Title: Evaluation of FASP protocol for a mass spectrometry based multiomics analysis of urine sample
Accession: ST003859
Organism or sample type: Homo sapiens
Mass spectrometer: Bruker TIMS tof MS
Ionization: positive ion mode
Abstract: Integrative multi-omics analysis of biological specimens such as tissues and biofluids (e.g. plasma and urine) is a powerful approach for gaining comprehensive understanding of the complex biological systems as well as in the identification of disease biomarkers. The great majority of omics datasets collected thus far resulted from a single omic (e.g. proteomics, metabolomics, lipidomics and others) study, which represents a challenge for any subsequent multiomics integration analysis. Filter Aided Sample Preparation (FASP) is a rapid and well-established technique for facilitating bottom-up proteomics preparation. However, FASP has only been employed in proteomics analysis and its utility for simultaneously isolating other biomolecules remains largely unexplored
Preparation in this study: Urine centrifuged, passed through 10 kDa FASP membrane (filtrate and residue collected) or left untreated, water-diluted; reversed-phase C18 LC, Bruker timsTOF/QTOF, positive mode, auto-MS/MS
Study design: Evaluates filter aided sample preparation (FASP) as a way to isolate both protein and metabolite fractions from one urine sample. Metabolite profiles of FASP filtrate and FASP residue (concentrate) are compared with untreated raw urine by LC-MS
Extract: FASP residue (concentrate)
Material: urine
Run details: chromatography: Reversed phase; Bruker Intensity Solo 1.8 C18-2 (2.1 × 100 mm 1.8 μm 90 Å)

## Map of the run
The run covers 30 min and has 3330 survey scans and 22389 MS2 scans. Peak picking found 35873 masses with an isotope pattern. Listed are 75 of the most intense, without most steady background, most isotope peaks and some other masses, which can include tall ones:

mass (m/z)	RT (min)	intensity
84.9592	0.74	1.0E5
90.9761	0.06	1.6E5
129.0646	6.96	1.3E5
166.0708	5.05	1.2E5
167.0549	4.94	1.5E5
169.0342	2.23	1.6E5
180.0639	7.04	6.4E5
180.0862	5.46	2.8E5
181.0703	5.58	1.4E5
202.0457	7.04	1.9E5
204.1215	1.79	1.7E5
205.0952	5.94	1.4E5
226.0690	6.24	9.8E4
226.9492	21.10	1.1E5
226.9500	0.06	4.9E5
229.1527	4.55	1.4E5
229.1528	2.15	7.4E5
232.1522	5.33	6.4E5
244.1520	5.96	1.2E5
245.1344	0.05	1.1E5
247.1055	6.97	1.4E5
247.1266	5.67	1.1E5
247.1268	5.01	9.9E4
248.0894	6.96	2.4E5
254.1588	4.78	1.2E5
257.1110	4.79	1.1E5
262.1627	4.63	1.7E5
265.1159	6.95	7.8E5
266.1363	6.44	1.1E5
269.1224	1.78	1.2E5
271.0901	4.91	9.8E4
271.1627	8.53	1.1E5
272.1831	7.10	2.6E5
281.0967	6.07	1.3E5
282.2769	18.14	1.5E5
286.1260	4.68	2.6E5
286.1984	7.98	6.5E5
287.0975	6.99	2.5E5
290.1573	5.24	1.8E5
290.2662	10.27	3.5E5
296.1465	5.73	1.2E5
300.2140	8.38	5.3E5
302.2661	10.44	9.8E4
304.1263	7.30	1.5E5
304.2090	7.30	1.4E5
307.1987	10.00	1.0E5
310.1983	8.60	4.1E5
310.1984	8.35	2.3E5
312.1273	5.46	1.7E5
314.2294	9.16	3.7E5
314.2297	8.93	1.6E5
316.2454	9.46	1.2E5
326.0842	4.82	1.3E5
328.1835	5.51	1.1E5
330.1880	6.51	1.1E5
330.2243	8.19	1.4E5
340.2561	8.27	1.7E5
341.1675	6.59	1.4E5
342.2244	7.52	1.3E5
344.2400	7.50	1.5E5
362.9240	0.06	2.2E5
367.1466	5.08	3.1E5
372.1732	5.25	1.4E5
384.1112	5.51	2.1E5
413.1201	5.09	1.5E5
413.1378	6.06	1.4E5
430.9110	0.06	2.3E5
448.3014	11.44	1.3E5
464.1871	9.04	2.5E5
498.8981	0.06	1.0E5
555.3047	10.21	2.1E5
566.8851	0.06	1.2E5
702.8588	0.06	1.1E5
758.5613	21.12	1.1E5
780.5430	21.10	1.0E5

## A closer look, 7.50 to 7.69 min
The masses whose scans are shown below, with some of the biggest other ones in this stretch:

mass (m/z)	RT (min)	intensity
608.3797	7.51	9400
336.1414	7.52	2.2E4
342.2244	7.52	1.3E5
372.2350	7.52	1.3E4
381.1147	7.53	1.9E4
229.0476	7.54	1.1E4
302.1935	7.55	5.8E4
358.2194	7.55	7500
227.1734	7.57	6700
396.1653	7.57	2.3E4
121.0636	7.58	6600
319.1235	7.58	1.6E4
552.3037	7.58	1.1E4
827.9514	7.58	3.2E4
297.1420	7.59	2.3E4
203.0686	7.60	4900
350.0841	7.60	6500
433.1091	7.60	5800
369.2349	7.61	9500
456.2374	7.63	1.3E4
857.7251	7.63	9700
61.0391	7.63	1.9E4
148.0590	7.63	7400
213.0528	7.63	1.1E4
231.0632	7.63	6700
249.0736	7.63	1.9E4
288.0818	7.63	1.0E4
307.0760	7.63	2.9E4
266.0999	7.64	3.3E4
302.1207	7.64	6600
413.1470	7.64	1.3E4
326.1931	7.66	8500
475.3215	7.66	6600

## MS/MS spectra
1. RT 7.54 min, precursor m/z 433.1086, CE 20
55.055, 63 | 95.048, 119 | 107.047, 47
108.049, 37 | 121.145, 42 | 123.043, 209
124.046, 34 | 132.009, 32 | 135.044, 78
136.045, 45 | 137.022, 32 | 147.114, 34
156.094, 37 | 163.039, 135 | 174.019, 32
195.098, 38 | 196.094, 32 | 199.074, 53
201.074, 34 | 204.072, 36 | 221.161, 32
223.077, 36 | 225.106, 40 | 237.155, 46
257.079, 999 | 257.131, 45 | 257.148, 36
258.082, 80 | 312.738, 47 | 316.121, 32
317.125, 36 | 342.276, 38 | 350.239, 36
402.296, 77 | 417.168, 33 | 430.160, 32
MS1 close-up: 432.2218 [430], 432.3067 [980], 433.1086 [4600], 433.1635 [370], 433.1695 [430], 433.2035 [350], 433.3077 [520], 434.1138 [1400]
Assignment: Ion formula C21H21O10+; adduct and structure open. This scan alone may not settle the call. Confidence 0.93.
Assigned peaks:
- 95.048: C6H7O+
- 107.047: C7H7O+
- 123.043: C7H7O2+
- 135.044: C8H7O2+
- 163.039: C9H7O3+
- 199.074: C13H11O2+
- 257.079: C15H13O4+

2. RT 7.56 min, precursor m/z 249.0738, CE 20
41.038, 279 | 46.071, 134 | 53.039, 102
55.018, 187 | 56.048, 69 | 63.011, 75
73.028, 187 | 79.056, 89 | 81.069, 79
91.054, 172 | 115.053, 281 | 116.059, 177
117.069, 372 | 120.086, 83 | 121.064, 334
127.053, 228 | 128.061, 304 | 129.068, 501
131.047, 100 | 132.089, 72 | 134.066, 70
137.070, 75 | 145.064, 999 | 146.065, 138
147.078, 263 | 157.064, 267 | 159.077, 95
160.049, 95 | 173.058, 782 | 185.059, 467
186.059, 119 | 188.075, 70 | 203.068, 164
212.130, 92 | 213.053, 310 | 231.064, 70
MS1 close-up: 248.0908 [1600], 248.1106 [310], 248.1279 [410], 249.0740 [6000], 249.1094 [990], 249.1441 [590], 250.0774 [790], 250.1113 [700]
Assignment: C13H13O5+; most likely C13H12O5 as [M+H]+. No structure assigned. Confidence 0.90.
Assigned peaks:
- 41.038: C3H5+
- 53.039: C4H5+
- 55.018: C3H3O+
- 73.028: C3H5O2+
- 81.069: C6H9+
- 91.054: C7H7+
- 115.053: C9H7+
- 117.069: C9H9+
- 121.064: C8H9O+
- 127.053: C10H7+
- 128.061: C10H8+•
- 129.068: C10H9+
- 131.047: C9H7O+
- 145.064: C10H9O+
- 157.064: C11H9O+
- 173.058: C11H9O2+
- 185.059: C12H9O2+
- 203.068: C12H11O3+
- 213.053: C13H9O3+
- 231.064: C13H11O4+

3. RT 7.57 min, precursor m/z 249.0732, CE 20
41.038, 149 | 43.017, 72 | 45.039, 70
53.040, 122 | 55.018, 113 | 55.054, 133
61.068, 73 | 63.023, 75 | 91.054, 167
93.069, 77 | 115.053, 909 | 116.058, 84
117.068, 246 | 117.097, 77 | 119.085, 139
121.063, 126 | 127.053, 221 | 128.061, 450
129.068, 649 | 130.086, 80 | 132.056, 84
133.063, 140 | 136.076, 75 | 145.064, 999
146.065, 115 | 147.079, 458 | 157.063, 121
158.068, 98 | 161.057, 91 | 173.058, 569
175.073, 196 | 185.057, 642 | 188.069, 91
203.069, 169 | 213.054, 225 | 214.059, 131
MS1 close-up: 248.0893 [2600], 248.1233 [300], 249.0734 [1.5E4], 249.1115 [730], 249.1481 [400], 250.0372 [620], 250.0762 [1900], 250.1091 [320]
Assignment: C13H13O5+; most likely C13H12O5 as [M+H]+. No structure assigned. Confidence 0.83.
Candidates for C13H12O5 [M+H]+, with the chance of each:
- O=C1OCC2C1Cc1cc3c(cc1C2O)OCO3: 0.24
- O=C1OCC2C1COC2c1ccc2c(c1)OCO2: 0.09
- O=C1OCC2Cc3c(cc4c(c3O)OCO4)CC12: 0.04
- something else: 0.63
Assigned peaks:
- 41.038: C3H5+
- 43.017: C2H3O+
- 55.018: C3H3O+
- 55.054: C4H7+
- 63.023: C5H3+
- 91.054: C7H7+
- 93.069: C7H9+
- 115.053: C9H7+
- 119.085: C9H11+
- 127.053: C10H7+
- 128.061: C10H8+•
- 129.068: C10H9+
- 145.064: C10H9O+
- 147.079: C10H11O+
- 157.063: C11H9O+
- 173.058: C11H9O2+
- 175.073: C11H11O2+
- 185.057: C12H9O2+
- 203.069: C12H11O3+
- 213.054: C13H9O3+

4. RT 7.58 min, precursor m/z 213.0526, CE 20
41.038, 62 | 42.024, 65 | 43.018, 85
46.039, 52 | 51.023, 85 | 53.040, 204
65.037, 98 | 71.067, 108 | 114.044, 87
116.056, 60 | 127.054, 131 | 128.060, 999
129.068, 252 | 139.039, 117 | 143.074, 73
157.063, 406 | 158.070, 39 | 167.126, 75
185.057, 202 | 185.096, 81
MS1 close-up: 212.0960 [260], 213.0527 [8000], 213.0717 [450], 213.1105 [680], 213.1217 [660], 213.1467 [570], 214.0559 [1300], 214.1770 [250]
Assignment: Elutes with scan 2, and the two masses fit one molecule, C13H12O5, as [M+H]+ there and [M+H-2H2O]+ here. So this ion is probably C13H9O3+.

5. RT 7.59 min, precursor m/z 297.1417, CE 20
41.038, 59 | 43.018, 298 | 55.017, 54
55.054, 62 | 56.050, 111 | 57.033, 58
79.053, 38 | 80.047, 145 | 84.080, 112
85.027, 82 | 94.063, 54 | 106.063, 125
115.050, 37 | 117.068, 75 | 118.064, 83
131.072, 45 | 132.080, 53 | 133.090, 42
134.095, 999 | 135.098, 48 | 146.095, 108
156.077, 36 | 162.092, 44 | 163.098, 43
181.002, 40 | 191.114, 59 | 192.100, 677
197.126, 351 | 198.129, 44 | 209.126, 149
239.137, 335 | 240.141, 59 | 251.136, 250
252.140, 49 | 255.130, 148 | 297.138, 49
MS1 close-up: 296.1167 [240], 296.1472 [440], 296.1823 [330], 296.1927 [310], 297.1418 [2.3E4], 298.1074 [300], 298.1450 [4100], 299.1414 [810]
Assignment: C14H21N2O5+; most likely C14H20N2O5 as [M+H]+. No structure assigned. Confidence 0.94. Likely class: Carboxylic acids and derivatives.
Assigned peaks:
- 41.038: C3H5+
- 43.018: C2H3O+
- 55.017: C3H3O+
- 55.054: C4H7+
- 57.033: C3H5O+
- 84.080: C5H10N+
- 85.027: C4H5O2+
- 117.068: C9H9+
- 118.064: C8H8N+
- 132.080: C9H10N+
- 134.095: C9H12N+
- 146.095: C10H12N+
- 192.100: C11H14NO2+
- 197.126: C10H17N2O2+
- 239.137: C12H19N2O3+
- 251.136: C13H19N2O3+

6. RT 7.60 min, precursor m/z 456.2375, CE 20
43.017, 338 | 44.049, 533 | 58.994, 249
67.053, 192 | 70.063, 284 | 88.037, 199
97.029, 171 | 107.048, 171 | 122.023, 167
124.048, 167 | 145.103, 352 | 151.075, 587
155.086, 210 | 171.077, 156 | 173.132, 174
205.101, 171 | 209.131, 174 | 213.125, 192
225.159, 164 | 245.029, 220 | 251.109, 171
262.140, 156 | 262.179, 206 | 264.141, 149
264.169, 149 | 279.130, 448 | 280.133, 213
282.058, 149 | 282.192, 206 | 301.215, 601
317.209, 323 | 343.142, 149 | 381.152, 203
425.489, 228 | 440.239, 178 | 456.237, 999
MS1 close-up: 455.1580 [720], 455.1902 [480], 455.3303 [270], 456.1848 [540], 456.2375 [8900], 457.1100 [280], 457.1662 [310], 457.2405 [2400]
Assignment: By mass alone: 173.132 C13H17+, 107.048 C7H7O+, 44.049 C2H6N+, 43.017 C2H3O+. Formula: undetermined. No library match.

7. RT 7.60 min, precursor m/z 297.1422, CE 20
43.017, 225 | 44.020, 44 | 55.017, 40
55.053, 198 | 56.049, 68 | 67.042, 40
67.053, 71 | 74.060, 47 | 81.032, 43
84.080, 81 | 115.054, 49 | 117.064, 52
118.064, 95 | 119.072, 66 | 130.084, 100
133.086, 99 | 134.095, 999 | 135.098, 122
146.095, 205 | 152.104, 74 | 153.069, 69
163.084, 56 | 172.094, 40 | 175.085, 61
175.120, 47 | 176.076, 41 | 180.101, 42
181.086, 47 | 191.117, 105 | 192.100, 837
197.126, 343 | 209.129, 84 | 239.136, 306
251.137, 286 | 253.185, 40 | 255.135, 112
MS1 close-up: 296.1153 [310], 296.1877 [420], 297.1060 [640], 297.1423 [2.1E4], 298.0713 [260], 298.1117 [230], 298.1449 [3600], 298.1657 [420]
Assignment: C14H21N2O5+; most likely C14H20N2O5 as [M+H]+. No structure assigned. Confidence 0.93. Likely class: Carboxylic acids and derivatives.
Candidates for C14H20N2O5 [M+H]+, with the chance of each:
- CC(=O)NC(CCCCn1cccc1C(=O)CO)C(=O)O (in silico): 0.11
- CC(=O)NC(CCCCn1c(C=O)ccc1CO)C(=O)O (in silico): 0.03
- something else: 0.86
Assigned peaks:
- 43.017: C2H3O+
- 55.017: C3H3O+
- 55.053: C4H7+
- 56.049: C3H6N+
- 67.053: C5H7+
- 74.060: C3H8NO+
- 81.032: C5H5O+
- 84.080: C5H10N+
- 115.054: C9H7+
- 118.064: C8H8N+
- 134.095: C9H12N+
- 146.095: C10H12N+
- 153.069: C12H9+
- 163.084: C9H11N2O+
- 175.085: C10H11N2O+
- 180.101: C10H14NO2+
- 191.117: C11H15N2O+
- 192.100: C11H14NO2+
- 239.136: C12H19N2O3+
- 251.137: C13H19N2O3+

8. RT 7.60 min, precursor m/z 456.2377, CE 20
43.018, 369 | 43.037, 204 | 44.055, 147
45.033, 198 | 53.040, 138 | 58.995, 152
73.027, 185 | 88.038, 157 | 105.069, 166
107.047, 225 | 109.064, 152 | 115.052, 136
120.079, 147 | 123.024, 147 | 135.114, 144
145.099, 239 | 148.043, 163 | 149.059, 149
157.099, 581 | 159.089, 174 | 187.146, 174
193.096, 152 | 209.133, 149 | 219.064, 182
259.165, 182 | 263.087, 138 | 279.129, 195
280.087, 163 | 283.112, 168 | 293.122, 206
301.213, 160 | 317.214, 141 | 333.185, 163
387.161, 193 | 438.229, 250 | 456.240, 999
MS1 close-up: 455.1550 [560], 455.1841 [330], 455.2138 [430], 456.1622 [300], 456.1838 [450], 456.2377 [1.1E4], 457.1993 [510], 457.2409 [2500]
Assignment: Neutral losses: H2O to 438.229. By mass alone: 109.064 C7H9O+, 105.069 C8H9+, 45.033 C2H5O+, 43.018 C2H3O+. Formula: undetermined. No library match.

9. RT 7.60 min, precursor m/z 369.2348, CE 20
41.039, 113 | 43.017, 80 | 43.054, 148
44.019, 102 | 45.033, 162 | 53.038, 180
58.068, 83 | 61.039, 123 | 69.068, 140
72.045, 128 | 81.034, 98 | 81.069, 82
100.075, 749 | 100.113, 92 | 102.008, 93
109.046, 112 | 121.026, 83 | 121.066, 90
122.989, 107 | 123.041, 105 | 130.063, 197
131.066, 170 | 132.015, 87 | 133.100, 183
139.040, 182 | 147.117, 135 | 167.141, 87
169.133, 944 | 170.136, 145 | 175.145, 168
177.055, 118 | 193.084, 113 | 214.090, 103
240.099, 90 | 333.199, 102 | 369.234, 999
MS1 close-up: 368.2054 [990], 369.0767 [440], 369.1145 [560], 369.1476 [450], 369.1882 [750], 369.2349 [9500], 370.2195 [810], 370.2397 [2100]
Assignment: Best ion formula, uncertain: C19H33N2O5+. This scan alone may not settle the call. Confidence 0.78.
Assigned peaks:
- 41.039: C3H5+
- 43.017: C2H3O+
- 43.054: C3H7+
- 45.033: C2H5O+
- 53.038: C4H5+
- 69.068: C5H9+
- 72.045: C3H6NO+
- 81.034: C5H5O+
- 81.069: C6H9+
- 100.075: C5H10NO+
- 133.100: C10H13+
- 167.141: C11H19O+
- 169.133: C9H17N2O+
- 193.084: C11H13O3+
- 369.234: C19H33N2O5+ precursor

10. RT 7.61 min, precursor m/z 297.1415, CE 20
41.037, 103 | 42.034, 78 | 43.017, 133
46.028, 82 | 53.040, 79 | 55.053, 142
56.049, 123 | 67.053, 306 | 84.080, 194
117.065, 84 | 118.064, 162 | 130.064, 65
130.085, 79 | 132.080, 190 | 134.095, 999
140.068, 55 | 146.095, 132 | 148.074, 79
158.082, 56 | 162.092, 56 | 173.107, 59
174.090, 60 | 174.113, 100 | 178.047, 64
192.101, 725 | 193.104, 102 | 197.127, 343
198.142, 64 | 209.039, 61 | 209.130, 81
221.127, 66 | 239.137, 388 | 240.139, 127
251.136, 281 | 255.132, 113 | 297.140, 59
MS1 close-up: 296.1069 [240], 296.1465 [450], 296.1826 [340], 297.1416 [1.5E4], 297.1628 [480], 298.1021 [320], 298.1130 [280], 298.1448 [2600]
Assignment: Best ion formula, uncertain: C14H21N2O5+. Confidence 0.54.
Assigned peaks:
- 41.037: C3H5+
- 42.034: C2H4N+
- 43.017: C2H3O+
- 46.028: CH4NO+
- 55.053: C4H7+
- 56.049: C3H6N+
- 67.053: C5H7+
- 84.080: C5H10N+
- 117.065: C4H9N2O2+
- 118.064: C8H8N+
- 130.064: C9H8N+
- 130.085: C6H12NO2+
- 132.080: C9H10N+
- 134.095: C9H12N+
- 146.095: C10H12N+
- 148.074: C9H10NO+
- 174.090: C11H12NO+
- 192.101: C11H14NO2+
- 197.127: C10H17N2O2+
- 221.127: C12H17N2O2+
- 239.137: C12H19N2O3+
- 255.132: C12H19N2O4+
- 297.140: C14H21N2O5+ precursor

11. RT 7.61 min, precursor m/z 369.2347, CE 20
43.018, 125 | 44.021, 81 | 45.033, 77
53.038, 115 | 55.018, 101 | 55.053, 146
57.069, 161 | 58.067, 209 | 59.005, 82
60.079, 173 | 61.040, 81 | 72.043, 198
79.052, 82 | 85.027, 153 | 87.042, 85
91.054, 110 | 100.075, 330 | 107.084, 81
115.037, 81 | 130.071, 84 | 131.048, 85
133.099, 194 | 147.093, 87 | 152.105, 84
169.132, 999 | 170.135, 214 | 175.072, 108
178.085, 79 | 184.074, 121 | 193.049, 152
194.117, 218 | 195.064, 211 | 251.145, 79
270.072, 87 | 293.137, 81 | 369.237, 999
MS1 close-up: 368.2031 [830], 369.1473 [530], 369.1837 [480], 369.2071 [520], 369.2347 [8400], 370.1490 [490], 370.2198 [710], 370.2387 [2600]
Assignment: Best ion formula, uncertain: C19H33N2O5+. This scan alone may not settle the call. Confidence 0.78.
Assigned peaks:
- 43.018: C2H3O+
- 45.033: C2H5O+
- 53.038: C4H5+
- 55.018: C3H3O+
- 55.053: C4H7+
- 57.069: C4H9+
- 60.079: C3H10N+
- 72.043: C3H6NO+
- 85.027: C4H5O2+
- 87.042: C4H7O2+
- 91.054: C7H7+
- 100.075: C5H10NO+
- 131.048: C9H7O+
- 133.099: C10H13+
- 152.105: C9H14NO+
- 169.132: C9H17N2O+
- 178.085: C10H12NO2+
- 193.049: C10H9O4+
- 195.064: C10H11O4+
- 369.237: C19H33N2O5+ precursor

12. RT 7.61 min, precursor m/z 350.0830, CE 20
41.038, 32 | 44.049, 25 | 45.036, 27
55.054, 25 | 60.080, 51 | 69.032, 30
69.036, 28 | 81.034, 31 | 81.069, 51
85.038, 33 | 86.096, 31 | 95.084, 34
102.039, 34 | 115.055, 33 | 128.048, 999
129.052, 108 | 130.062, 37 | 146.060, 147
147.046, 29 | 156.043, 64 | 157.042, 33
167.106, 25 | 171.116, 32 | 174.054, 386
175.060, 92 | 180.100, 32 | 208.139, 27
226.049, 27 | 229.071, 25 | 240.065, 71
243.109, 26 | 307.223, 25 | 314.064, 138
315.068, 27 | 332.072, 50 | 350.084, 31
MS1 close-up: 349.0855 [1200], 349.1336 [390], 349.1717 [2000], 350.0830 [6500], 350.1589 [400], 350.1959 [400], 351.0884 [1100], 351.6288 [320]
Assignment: C16H16NO8+; most likely C16H15NO8 as [M+H]+. No structure assigned. This scan alone may not settle the call. Confidence 0.92.
Assigned peaks:
- 81.069: C6H9+
- 128.048: C9H6N+
- 146.060: C9H8NO+
- 156.043: C10H6NO+
- 174.054: C10H8NO2+
- 314.064: C16H12NO6+
- 350.084: C16H16NO8+ precursor

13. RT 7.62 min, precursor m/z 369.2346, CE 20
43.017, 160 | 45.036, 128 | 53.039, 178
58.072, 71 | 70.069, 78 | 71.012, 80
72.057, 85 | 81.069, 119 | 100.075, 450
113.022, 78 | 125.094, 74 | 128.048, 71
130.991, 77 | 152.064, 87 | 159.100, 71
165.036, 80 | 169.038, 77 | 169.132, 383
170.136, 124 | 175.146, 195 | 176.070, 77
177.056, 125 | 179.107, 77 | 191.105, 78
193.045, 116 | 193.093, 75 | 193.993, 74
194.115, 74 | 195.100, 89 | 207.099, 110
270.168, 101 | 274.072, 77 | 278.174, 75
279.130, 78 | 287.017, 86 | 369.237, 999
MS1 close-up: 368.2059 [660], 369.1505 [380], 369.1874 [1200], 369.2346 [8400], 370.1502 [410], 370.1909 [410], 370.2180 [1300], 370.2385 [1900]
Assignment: Best ion formula, uncertain: C19H33N2O5+. This scan alone may not settle the call. Confidence 0.78.
Assigned peaks:
- 43.017: C2H3O+
- 71.012: C3H3O2+
- 81.069: C6H9+
- 100.075: C5H10NO+
- 113.022: C5H5O3+
- 128.048: C9H6N+
- 159.100: C8H15O3+
- 169.132: C9H17N2O+
- 176.070: C10H10NO2+
- 177.056: C13H7N+•
- 191.105: C12H15O2+
- 194.115: C11H16NO2+
- 195.100: C11H15O3+
- 207.099: C12H15O3+
- 270.168: C14H24NO4+
- 369.237: C19H33N2O5+ precursor

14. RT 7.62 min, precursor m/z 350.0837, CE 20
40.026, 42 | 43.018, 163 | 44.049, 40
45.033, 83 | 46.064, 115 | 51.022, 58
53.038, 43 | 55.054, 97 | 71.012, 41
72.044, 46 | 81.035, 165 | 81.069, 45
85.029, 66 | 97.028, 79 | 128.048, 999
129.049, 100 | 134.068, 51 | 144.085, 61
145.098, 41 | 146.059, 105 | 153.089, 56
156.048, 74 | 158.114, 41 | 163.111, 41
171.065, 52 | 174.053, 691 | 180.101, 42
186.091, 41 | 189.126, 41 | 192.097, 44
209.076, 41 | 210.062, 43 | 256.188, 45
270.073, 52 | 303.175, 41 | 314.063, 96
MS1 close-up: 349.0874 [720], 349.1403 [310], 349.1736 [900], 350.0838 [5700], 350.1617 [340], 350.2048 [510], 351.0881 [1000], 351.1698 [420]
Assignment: C16H16NO8+; most likely C16H15NO8 as [M+H]+. No structure assigned. Confidence 0.99.
Assigned peaks:
- 43.018: C2H3O+
- 45.033: C2H5O+
- 46.064: C2H8N+
- 51.022: C4H3+
- 53.038: C4H5+
- 55.054: C4H7+
- 71.012: C3H3O2+
- 72.044: C3H6NO+
- 81.069: C6H9+
- 85.029: C4H5O2+
- 97.028: C5H5O2+
- 128.048: C9H6N+
- 146.059: C9H8NO+
- 171.065: C8H11O4+
- 174.053: C10H8NO2+
- 314.063: C16H12NO6+

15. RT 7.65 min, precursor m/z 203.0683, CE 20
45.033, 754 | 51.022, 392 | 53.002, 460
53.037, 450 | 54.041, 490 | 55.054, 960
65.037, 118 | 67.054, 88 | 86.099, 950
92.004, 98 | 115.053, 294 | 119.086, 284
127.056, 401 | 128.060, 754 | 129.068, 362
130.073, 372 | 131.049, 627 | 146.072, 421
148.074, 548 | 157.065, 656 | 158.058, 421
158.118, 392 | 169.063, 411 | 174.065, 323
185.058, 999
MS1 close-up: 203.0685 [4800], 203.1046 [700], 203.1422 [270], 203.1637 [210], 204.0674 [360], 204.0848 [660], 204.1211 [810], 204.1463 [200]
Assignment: Ion formula C12H11O3+; adduct and structure open.

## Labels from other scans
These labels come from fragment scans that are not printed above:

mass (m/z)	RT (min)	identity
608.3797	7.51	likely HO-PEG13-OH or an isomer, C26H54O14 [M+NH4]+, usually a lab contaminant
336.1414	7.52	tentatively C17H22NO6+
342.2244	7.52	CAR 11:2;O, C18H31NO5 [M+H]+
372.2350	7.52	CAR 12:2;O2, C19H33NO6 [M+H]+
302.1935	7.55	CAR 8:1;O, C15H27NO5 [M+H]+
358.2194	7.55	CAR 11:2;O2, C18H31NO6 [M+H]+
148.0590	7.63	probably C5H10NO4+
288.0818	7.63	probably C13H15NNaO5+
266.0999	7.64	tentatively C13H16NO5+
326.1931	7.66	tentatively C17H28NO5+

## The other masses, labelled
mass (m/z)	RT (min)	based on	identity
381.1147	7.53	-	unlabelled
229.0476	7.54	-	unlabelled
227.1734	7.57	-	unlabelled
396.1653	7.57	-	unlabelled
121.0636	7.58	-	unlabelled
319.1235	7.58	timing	probably [M+Na]+ of the molecule that gives 297.1420 (C14H20N2O5)
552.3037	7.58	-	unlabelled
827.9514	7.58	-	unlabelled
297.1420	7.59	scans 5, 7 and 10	probably C14H20N2O5 [M+H]+
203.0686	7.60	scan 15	probably C12H11O3+
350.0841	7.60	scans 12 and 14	probably C16H15NO8 [M+H]+
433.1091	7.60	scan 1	probably C21H21O10+
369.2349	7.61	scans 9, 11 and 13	tentatively C19H33N2O5+
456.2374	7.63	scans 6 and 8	unlabelled
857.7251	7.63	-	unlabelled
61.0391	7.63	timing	probably an in-source fragment of the molecule that gives 369.2349 (tentatively C19H33N2O5+)
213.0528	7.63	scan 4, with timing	probably [M+H-2H2O]+ of the molecule that gives 249.0736 (C13H12O5)
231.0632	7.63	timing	probably [M+H-H2O]+ of the molecule that gives 249.0736 (C13H12O5)
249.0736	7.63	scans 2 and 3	probably C13H12O5 [M+H]+
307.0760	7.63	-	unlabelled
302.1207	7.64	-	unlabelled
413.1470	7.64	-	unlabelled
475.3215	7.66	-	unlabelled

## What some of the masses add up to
- At 7.59 min, 2 masses probably come from one molecule, C14H20N2O5: 297.1420 [M+H]+ and 319.1235 [M+Na]+.
- At 7.63 min, 3 masses probably come from one molecule, C13H12O5: 249.0736 [M+H]+, 231.0632 [M+H-H2O]+ and 213.0528 [M+H-2H2O]+.